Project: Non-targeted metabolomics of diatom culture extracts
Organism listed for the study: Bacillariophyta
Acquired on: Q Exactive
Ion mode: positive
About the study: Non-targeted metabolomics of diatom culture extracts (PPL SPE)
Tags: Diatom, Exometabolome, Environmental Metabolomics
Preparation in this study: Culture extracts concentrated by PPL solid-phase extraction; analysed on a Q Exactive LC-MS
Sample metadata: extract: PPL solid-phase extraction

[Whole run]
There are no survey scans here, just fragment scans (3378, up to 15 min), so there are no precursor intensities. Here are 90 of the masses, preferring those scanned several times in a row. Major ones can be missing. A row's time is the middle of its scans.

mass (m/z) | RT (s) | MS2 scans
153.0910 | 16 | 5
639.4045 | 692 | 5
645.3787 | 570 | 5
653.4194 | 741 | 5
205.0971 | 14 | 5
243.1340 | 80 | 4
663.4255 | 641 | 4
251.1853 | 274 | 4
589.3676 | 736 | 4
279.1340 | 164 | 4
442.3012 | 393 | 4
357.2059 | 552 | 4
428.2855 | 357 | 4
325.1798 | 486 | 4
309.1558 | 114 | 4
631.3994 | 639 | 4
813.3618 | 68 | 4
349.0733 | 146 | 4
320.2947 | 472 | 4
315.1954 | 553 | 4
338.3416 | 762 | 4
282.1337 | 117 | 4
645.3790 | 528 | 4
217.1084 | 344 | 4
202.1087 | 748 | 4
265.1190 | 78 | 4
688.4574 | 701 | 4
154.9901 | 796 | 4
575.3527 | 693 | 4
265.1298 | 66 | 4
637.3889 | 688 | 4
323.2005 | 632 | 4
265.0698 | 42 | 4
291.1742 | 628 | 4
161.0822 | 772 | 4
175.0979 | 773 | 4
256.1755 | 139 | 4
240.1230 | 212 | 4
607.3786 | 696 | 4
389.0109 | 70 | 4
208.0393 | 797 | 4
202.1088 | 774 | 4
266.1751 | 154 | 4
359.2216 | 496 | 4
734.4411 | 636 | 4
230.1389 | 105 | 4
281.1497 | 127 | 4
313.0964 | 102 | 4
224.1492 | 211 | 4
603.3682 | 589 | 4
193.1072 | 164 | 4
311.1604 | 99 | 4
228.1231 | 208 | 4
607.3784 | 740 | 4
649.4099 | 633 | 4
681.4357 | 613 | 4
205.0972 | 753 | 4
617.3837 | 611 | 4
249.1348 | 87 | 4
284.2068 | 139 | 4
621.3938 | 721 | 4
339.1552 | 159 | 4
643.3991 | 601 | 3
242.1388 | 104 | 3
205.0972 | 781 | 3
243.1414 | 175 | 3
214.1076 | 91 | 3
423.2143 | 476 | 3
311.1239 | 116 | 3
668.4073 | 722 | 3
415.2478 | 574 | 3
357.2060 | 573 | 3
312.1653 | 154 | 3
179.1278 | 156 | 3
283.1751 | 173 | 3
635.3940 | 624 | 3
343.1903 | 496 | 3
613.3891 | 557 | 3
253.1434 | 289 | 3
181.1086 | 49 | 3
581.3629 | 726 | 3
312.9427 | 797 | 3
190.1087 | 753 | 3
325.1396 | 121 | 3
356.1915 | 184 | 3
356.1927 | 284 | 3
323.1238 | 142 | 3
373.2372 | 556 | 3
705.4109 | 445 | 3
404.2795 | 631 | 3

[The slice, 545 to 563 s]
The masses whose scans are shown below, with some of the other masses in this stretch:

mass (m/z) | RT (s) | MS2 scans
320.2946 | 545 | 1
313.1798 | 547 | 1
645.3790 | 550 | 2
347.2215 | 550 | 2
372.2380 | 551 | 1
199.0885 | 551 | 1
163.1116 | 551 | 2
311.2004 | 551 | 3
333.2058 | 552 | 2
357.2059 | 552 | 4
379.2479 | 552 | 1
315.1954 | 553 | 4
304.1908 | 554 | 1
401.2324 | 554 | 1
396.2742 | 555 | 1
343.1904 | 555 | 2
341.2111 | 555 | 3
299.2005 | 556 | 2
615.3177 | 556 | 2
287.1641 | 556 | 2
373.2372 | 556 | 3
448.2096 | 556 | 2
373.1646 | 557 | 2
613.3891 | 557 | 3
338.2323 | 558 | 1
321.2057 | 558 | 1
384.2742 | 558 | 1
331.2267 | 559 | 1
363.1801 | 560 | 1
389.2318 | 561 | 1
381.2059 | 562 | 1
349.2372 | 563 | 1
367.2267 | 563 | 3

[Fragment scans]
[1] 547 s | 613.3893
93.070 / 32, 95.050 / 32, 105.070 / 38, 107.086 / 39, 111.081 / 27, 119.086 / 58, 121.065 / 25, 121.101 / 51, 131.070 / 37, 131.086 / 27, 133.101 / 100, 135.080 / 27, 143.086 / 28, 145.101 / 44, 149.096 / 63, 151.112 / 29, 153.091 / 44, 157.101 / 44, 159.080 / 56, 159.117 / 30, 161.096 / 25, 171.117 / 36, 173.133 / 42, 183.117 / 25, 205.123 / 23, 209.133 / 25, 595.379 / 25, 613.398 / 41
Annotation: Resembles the [M+H]+ spectrum of Astaxanthin (CC(C=CC=C(C)C=CC1C(C)C(=O)C(=O)CC1(C)C)=CC=CC=C(C)C=CC=C(C)C=CC1C(C)C(=O)C(=O)CC1(C)C, m/z 597.3938); the precursor differs by +O. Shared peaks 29, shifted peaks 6. Formula C40H52O5, [M+H]+. The formula is firmer than the structure.
Fragment ions:
93.070 C7H9+
95.050 C6H7O+
105.070 C8H9+
107.086 C8H11+
111.081 C7H11O+
119.086 C9H11+
121.065 C8H9O+
131.086 C10H11+
143.086 C11H11+
151.112 C10H15O+
153.091 C9H13O2+
157.101 C12H13+
159.080 C11H11O+
159.117 C12H15+
161.096 C11H13O+
171.117 C13H15+
173.133 C13H17+
183.117 C14H15+
205.123 C13H17O2+
209.133 C16H17+

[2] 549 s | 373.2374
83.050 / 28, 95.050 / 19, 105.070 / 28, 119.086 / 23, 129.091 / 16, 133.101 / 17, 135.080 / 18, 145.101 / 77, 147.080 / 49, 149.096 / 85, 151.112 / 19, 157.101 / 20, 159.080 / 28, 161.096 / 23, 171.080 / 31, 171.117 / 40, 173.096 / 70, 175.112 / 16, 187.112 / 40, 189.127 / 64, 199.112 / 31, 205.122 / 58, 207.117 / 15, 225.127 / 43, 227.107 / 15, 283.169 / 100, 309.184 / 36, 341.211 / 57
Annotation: Composition C23H33O4+; not identified further.
Fragment ions:
83.050 C5H7O+
95.050 C6H7O+
105.070 C8H9+
119.086 C9H11+
129.091 C7H13O2+
147.080 C10H11O+
151.112 C10H15O+
157.101 C12H13+
159.080 C11H11O+
161.096 C11H13O+
171.080 C12H11O+
171.117 C13H15+
173.096 C12H13O+
175.112 C12H15O+
187.112 C13H15O+
189.127 C13H17O+
199.112 C14H15O+
205.122 C13H17O2+
225.127 C16H17O+
227.107 C15H15O2+
283.169 C19H23O2+ loss of C4H10O2
309.184 C21H25O2+
341.211 C22H29O3+ loss of CH4O

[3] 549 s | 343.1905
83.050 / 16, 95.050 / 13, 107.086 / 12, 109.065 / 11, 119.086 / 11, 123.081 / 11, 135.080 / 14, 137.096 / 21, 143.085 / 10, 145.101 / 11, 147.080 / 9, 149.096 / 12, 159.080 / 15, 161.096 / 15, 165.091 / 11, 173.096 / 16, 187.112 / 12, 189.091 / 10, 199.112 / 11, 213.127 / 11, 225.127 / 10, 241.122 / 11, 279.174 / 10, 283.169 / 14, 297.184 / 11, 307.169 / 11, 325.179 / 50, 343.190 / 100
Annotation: Composition C21H27O4+; not identified further.
Fragment ions:
83.050 C5H7O+
95.050 C6H7O+
107.086 C8H11+
109.065 C7H9O+
119.086 C9H11+
137.096 C9H13O+
143.085 C11H11+
147.080 C10H11O+
159.080 C11H11O+
161.096 C11H13O+
165.091 C10H13O2+
173.096 C12H13O+
187.112 C13H15O+
189.091 C12H13O2+
199.112 C14H15O+
213.127 C15H17O+
225.127 C16H17O+
241.122 C16H17O2+
279.174 C20H23O+ loss of CH2O2 + H2O
283.169 C19H23O2+ loss of C2H4O2
307.169 C21H23O2+ loss of 2 H2O
325.179 C21H25O3+ loss of H2O
343.190 precursor

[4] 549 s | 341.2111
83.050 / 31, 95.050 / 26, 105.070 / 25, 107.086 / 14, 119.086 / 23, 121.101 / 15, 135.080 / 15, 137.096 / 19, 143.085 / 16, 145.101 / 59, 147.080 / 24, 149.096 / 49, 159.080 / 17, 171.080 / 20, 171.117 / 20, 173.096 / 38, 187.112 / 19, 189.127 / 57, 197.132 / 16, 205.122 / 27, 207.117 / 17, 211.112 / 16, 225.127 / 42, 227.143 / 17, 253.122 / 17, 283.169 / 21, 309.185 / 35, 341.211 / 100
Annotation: Composition C22H29O3+; not identified further.
Fragment ions:
83.050 C5H7O+
95.050 C6H7O+
105.070 C8H9+
107.086 C8H11+
119.086 C9H11+
137.096 C9H13O+
143.085 C11H11+
147.080 C10H11O+
159.080 C11H11O+
171.080 C12H11O+
171.117 C13H15+
173.096 C12H13O+
187.112 C13H15O+
189.127 C13H17O+
197.132 C15H17+
205.122 C13H17O2+
207.117 C16H15+
211.112 C15H15O+
225.127 C16H17O+
227.143 C16H19O+
253.122 C17H17O2+ loss of C5H12O
283.169 C19H23O2+ loss of C3H6O
309.185 C21H25O2+ loss of CH4O
341.211 precursor

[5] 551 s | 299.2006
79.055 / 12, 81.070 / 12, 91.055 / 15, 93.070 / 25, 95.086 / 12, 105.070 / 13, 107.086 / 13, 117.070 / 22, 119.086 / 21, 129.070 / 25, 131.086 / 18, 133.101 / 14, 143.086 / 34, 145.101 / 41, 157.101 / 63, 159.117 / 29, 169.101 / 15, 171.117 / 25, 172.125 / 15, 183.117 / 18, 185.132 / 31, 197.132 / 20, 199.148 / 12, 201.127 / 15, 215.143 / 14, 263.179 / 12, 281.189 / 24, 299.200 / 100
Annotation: Composition C20H27O2+; not identified further.
Fragment ions:
79.055 C6H7+
81.070 C6H9+
91.055 C7H7+
93.070 C7H9+
95.086 C7H11+
105.070 C8H9+
107.086 C8H11+
117.070 C9H9+
119.086 C9H11+
129.070 C10H9+
131.086 C10H11+
143.086 C11H11+
157.101 C12H13+
159.117 C12H15+
169.101 C13H13+
171.117 C13H15+
172.125 C13H16+•
183.117 C14H15+
185.132 C14H17+
197.132 C15H17+
199.148 C15H19+
201.127 C14H17O+ loss of C6H10O
215.143 C15H19O+ loss of C5H8O
263.179 C20H23+ loss of 2 H2O
299.200 precursor

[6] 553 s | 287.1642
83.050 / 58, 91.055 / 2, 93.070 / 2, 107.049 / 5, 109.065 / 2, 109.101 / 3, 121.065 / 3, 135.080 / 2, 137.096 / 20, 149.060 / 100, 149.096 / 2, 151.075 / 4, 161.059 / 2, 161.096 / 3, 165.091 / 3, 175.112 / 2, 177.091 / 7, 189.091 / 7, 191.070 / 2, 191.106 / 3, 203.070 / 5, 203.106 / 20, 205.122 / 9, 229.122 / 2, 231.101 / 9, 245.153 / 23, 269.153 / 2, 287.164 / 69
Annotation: Composition C18H23O3+; not identified further.
Fragment ions:
83.050 C5H7O+
107.049 C7H7O+
137.096 C9H13O+
149.060 C9H9O2+
177.091 C11H13O2+
189.091 C12H13O2+ loss of C6H10O
203.070 C12H11O3+ loss of C6H12
203.106 C13H15O2+ loss of C5H8O
205.122 C13H17O2+ loss of C5H6O
231.101 C14H15O3+ loss of C4H8
245.153 C16H21O2+ loss of C2H2O
287.164 precursor

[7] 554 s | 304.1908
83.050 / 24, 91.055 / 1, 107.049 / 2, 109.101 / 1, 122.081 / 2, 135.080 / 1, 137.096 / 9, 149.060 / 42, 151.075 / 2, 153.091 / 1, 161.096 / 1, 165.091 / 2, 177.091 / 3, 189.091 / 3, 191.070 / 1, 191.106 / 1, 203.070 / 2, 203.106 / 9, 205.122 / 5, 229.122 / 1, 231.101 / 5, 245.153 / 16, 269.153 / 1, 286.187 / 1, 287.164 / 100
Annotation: Composition C18H26NO3+; not identified further.
Fragment ions:
83.050 C5H7O+
137.096 C9H13O+
149.060 C9H9O2+
203.106 C13H15O2+
205.122 C13H17O2+ loss of C5H9NO
231.101 C14H15O3+ loss of C4H11N
245.153 C16H21O2+ loss of C2H5NO
287.164 C18H23O3+ loss of NH3

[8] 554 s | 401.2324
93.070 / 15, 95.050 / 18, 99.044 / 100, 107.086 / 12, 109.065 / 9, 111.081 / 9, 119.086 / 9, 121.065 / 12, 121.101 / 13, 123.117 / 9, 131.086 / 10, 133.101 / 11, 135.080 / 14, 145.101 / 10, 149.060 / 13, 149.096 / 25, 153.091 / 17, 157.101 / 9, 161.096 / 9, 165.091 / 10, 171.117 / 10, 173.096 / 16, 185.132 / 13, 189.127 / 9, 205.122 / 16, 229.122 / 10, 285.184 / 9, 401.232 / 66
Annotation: Composition C24H33O5+; not identified further.
Fragment ions:
93.070 C7H9+
95.050 C6H7O+
99.044 C5H7O2+
107.086 C8H11+
109.065 C7H9O+
111.081 C7H11O+
119.086 C9H11+
121.065 C8H9O+
123.117 C9H15+
131.086 C10H11+
149.060 C9H9O2+
153.091 C9H13O2+
157.101 C12H13+
161.096 C11H13O+
165.091 C10H13O2+
171.117 C13H15+
173.096 C12H13O+
185.132 C14H17+
189.127 C13H17O+
205.122 C13H17O2+
229.122 C15H17O2+
285.184 C19H25O2+
401.232 precursor

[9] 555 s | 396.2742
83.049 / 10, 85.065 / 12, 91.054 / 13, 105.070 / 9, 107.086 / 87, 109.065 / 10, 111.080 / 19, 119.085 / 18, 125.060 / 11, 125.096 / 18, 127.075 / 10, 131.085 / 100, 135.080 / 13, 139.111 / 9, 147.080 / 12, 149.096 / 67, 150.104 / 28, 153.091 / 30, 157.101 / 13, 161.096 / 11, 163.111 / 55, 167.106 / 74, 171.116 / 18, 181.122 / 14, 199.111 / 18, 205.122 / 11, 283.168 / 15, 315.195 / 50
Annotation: C22H38NO5+; most likely C22H34O5 as [M+NH4]+. No structure assigned.
Fragment ions:
83.049 C5H7O+
85.065 C5H9O+
91.054 C7H7+
105.070 C8H9+
107.086 C8H11+
109.065 C7H9O+
111.080 C7H11O+
119.085 C9H11+
125.060 C7H9O2+
125.096 C8H13O+
127.075 C7H11O2+
131.085 C10H11+
139.111 C9H15O+
147.080 C10H11O+
150.104 C10H14O+•
153.091 C9H13O2+
157.101 C12H13+
161.096 C11H13O+
163.111 C11H15O+
167.106 C10H15O2+
171.116 C13H15+
181.122 C11H17O2+
199.111 C14H15O+
205.122 C13H17O2+

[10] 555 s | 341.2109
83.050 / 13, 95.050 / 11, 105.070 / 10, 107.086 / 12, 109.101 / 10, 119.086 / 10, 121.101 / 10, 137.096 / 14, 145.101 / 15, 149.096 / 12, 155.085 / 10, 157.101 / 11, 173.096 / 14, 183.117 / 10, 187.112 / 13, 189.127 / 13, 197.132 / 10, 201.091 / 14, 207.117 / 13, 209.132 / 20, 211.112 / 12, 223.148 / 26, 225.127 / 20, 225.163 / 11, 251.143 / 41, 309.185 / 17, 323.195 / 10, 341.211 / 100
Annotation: Composition C22H29O3+; not identified further.
Fragment ions:
83.050 C5H7O+
95.050 C6H7O+
105.070 C8H9+
107.086 C8H11+
109.101 C8H13+
119.086 C9H11+
137.096 C9H13O+
155.085 C12H11+
157.101 C12H13+
173.096 C12H13O+
183.117 C14H15+
187.112 C13H15O+
189.127 C13H17O+
197.132 C15H17+
201.091 C13H13O2+
207.117 C16H15+
209.132 C16H17+
211.112 C15H15O+
223.148 C17H19+
225.127 C16H17O+
251.143 C18H19O+ loss of C4H10O2
309.185 C21H25O2+ loss of CH4O
341.211 precursor

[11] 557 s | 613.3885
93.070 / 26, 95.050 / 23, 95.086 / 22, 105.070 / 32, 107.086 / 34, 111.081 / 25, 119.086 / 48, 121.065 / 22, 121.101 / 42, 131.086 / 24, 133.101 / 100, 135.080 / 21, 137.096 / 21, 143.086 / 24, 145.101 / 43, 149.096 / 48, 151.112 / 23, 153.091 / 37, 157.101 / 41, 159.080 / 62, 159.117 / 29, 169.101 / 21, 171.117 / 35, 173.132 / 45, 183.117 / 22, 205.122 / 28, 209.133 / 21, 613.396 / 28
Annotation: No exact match. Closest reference: Astaxanthin, CC(C=CC=C(C)C=CC1C(C)C(=O)C(=O)CC1(C)C)=CC=CC=C(C)C=CC=C(C)C=CC1C(C)C(=O)C(=O)CC1(C)C ([M+H]+ 597.3938), shifted by +15.9949 (+O). (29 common, 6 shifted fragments) Formula C40H52O5, [M+H]+. The link is tentative.
Fragment ions:
93.070 C7H9+
95.050 C6H7O+
95.086 C7H11+
105.070 C8H9+
107.086 C8H11+
111.081 C7H11O+
119.086 C9H11+
121.065 C8H9O+
131.086 C10H11+
137.096 C9H13O+
143.086 C11H11+
151.112 C10H15O+
153.091 C9H13O2+
157.101 C12H13+
159.080 C11H11O+
159.117 C12H15+
169.101 C13H13+
171.117 C13H15+
173.132 C13H17+
183.117 C14H15+
205.122 C13H17O2+
209.133 C16H17+
613.396 precursor

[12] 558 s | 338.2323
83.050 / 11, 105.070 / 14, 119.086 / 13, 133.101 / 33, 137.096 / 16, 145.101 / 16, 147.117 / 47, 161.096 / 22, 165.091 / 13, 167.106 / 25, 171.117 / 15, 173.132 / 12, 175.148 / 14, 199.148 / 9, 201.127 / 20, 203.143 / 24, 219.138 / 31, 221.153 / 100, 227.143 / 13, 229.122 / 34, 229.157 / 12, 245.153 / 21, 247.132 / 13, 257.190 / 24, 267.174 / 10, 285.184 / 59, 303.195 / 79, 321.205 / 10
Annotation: Composition C19H32NO4+; not identified further.
Fragment ions:
83.050 C5H7O+
105.070 C8H9+
119.086 C9H11+
137.096 C9H13O+
147.117 C11H15+
161.096 C11H13O+
165.091 C10H13O2+
167.106 C10H15O2+
171.117 C13H15+
173.132 C13H17+
175.148 C13H19+
203.143 C14H19O+
219.138 C14H19O2+
221.153 C14H21O2+
227.143 C16H19O+
245.153 C16H21O2+
257.190 C18H25O+
267.174 C19H23O+
285.184 C19H25O2+ loss of 2 H2O + NH3
303.195 C19H27O3+ loss of H2O + NH3
321.205 C19H29O4+ loss of NH3

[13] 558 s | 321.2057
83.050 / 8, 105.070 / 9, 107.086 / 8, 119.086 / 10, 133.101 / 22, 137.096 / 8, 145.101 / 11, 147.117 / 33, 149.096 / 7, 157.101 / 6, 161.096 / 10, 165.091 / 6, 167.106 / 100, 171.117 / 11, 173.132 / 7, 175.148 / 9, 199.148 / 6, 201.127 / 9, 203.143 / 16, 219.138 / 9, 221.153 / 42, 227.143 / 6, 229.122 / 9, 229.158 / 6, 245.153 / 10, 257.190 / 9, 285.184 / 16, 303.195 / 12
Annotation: C19H29O4+; most likely C19H28O4 as [M+H]+. No structure assigned.
Fragment ions:
83.050 C5H7O+
105.070 C8H9+
107.086 C8H11+
119.086 C9H11+
137.096 C9H13O+
147.117 C11H15+
157.101 C12H13+
161.096 C11H13O+
165.091 C10H13O2+
167.106 C10H15O2+
171.117 C13H15+
173.132 C13H17+
175.148 C13H19+
199.148 C15H19+
201.127 C14H17O+
203.143 C14H19O+
219.138 C14H19O2+
221.153 C14H21O2+
227.143 C16H19O+
245.153 C16H21O2+ loss of C3H8O2
257.190 C18H25O+ loss of CH2O2 + H2O
285.184 C19H25O2+ loss of 2 H2O
303.195 C19H27O3+ loss of H2O

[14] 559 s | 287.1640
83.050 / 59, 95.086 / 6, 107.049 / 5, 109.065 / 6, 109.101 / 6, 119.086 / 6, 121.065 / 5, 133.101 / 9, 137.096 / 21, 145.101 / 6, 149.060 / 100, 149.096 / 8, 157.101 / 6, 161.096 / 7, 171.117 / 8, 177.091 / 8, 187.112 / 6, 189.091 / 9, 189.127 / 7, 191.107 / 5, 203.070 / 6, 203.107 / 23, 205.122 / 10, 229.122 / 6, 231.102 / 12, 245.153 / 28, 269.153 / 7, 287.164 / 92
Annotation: Composition C18H23O3+; not identified further.
Fragment ions:
83.050 C5H7O+
95.086 C7H11+
107.049 C7H7O+
109.065 C7H9O+
109.101 C8H13+
119.086 C9H11+
121.065 C8H9O+
137.096 C9H13O+
149.060 C9H9O2+
157.101 C12H13+
161.096 C11H13O+
171.117 C13H15+
177.091 C11H13O2+
187.112 C13H15O+
189.091 C12H13O2+ loss of C6H10O
189.127 C13H17O+ loss of C5H6O2
191.107 C12H15O2+ loss of C6H8O
203.070 C12H11O3+ loss of C6H12
203.107 C13H15O2+ loss of C5H8O
205.122 C13H17O2+ loss of C5H6O
229.122 C15H17O2+ loss of C3H6O
231.102 C14H15O3+ loss of C4H8
245.153 C16H21O2+ loss of C2H2O
269.153 C18H21O2+ loss of H2O
287.164 precursor

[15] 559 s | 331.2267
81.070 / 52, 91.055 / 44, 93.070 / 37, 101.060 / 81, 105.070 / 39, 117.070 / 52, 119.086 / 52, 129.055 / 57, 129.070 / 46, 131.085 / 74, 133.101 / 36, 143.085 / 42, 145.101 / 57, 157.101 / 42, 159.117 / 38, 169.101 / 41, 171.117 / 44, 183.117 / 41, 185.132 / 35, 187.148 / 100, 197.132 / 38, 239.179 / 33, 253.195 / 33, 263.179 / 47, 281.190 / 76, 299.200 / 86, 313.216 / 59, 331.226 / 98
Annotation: Composition C21H31O3+; not identified further.
Fragment ions:
81.070 C6H9+
91.055 C7H7+
93.070 C7H9+
101.060 C5H9O2+
105.070 C8H9+
117.070 C9H9+
119.086 C9H11+
129.055 C6H9O3+
129.070 C10H9+
131.085 C10H11+
143.085 C11H11+
157.101 C12H13+
159.117 C12H15+
169.101 C13H13+
171.117 C13H15+
183.117 C14H15+
185.132 C14H17+
187.148 C14H19+
197.132 C15H17+
239.179 C18H23+ loss of C3H8O3
253.195 C19H25+ loss of C2H6O3
263.179 C20H23+
281.190 C20H25O+
313.216 C21H29O2+ loss of H2O
331.226 precursor

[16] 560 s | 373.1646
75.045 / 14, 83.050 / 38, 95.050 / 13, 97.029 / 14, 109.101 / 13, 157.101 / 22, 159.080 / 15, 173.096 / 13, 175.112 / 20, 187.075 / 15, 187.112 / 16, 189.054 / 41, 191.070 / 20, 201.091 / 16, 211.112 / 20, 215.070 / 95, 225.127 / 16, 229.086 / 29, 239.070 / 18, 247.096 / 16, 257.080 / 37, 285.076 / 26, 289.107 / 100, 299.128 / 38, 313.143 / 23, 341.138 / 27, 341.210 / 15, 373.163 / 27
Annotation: Best ion formula, uncertain: C21H25O6+.
Fragment ions:
75.045 C3H7O2+
83.050 C5H7O+
95.050 C6H7O+
97.029 C5H5O2+
109.101 C8H13+
157.101 C12H13+
159.080 C11H11O+
173.096 C12H13O+
175.112 C12H15O+
187.075 C12H11O2+
187.112 C13H15O+
189.054 C11H9O3+
191.070 C11H11O3+
201.091 C13H13O2+
211.112 C15H15O+
215.070 C13H11O3+
225.127 C16H17O+
229.086 C14H13O3+
239.070 C15H11O3+
247.096 C14H15O4+
257.080 C15H13O4+
285.076 C16H13O5+ loss of C5H12O
289.107 C16H17O5+ loss of C5H8O
299.128 C18H19O4+ loss of C3H6O2
313.143 C19H21O4+ loss of C2H4O2
341.138 C20H21O5+ loss of CH4O
373.163 precursor

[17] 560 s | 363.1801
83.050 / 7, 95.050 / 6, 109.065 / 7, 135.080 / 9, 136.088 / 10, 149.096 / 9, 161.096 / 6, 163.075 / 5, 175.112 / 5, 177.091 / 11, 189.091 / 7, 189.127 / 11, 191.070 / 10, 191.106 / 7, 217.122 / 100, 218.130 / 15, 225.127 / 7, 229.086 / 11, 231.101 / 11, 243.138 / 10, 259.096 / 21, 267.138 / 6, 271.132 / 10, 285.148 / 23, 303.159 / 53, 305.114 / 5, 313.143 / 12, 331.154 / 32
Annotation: C20H27O6+; most likely C20H26O6 as [M+H]+. No structure assigned.
Fragment ions:
83.050 C5H7O+
95.050 C6H7O+
109.065 C7H9O+
136.088 C9H12O+•
161.096 C11H13O+
163.075 C10H11O2+
175.112 C12H15O+
177.091 C11H13O2+
189.091 C12H13O2+
189.127 C13H17O+
191.070 C11H11O3+
191.106 C12H15O2+
217.122 C14H17O2+
218.130 C14H18O2+•
225.127 C16H17O+
229.086 C14H13O3+
231.101 C14H15O3+
243.138 C16H19O2+
259.096 C15H15O4+
267.138 C18H19O2+
271.132 C17H19O3+ loss of C3H8O3
285.148 C18H21O3+ loss of C2H6O3
303.159 C18H23O4+ loss of C2H4O2
313.143 C19H21O4+
331.154 C19H23O5+ loss of CH4O

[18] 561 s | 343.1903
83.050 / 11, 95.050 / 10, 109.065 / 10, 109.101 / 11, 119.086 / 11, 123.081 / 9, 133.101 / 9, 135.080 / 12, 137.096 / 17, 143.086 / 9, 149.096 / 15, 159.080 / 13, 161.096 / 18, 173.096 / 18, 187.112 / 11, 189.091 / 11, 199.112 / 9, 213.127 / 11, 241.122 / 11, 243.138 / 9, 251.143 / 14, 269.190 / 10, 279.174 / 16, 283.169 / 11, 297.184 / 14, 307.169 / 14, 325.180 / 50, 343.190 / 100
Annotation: Composition C21H27O4+; not identified further.
Fragment ions:
83.050 C5H7O+
95.050 C6H7O+
109.065 C7H9O+
109.101 C8H13+
119.086 C9H11+
137.096 C9H13O+
143.086 C11H11+
159.080 C11H11O+
161.096 C11H13O+
173.096 C12H13O+
187.112 C13H15O+
189.091 C12H13O2+
199.112 C14H15O+
213.127 C15H17O+
241.122 C16H17O2+
243.138 C16H19O2+
251.143 C18H19O+ loss of C3H8O3
269.190 C19H25O+ loss of C2H2O3
279.174 C20H23O+ loss of CH2O2 + H2O
283.169 C19H23O2+ loss of C2H4O2
297.184 C20H25O2+ loss of CH2O2
307.169 C21H23O2+ loss of 2 H2O
325.180 C21H25O3+ loss of H2O
343.190 precursor

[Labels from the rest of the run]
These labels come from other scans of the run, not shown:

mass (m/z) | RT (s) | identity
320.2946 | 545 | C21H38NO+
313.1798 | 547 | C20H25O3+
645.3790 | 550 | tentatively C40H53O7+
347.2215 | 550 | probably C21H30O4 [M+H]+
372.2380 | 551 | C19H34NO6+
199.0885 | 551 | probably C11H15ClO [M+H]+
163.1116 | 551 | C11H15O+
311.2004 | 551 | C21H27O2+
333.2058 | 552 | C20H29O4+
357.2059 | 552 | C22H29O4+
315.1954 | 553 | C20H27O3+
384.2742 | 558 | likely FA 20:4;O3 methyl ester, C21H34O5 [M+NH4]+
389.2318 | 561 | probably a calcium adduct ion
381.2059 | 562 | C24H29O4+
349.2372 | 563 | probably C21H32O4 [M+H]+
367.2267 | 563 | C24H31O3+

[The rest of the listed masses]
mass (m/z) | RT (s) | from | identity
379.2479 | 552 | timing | probably [M+H]+ of the molecule that gives 396.2742 (C22H34O5)
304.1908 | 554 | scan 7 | C18H26NO3+
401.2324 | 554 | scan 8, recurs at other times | C24H33O5+ (perhaps background, or a peak's tail)
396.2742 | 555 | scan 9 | probably C22H34O5 [M+NH4]+
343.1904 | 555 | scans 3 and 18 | C21H27O4+
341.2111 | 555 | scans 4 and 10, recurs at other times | C22H29O3+ (perhaps background, or a peak's tail)
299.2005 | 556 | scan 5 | C20H27O2+
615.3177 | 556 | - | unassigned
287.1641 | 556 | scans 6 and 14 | C18H23O3+
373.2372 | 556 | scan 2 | C23H33O4+
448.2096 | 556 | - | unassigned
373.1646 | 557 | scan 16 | tentatively C21H25O6+
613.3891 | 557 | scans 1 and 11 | probably C40H52O5 [M+H]+
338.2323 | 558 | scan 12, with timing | probably [M+NH4]+ of the molecule that gives 321.2057 (C19H28O4)
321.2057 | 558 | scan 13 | probably C19H28O4 [M+H]+
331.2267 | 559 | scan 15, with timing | probably [M+H-H2O]+ of the molecule that gives 349.2372 (C21H32O4)
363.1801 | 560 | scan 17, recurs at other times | probably C20H26O6 [M+H]+ (perhaps background, or a peak's tail)

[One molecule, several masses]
- At 555 s, 2 masses probably come from one molecule, C22H34O5: 396.2742 [M+NH4]+ and 379.2479 [M+H]+.
- At 558 s, 2 masses probably come from one molecule, C19H28O4: 321.2057 [M+H]+ and 338.2323 [M+NH4]+.
- At 563 s, 2 masses probably come from one molecule, C21H32O4: 349.2372 [M+H]+ and 331.2267 [M+H-H2O]+.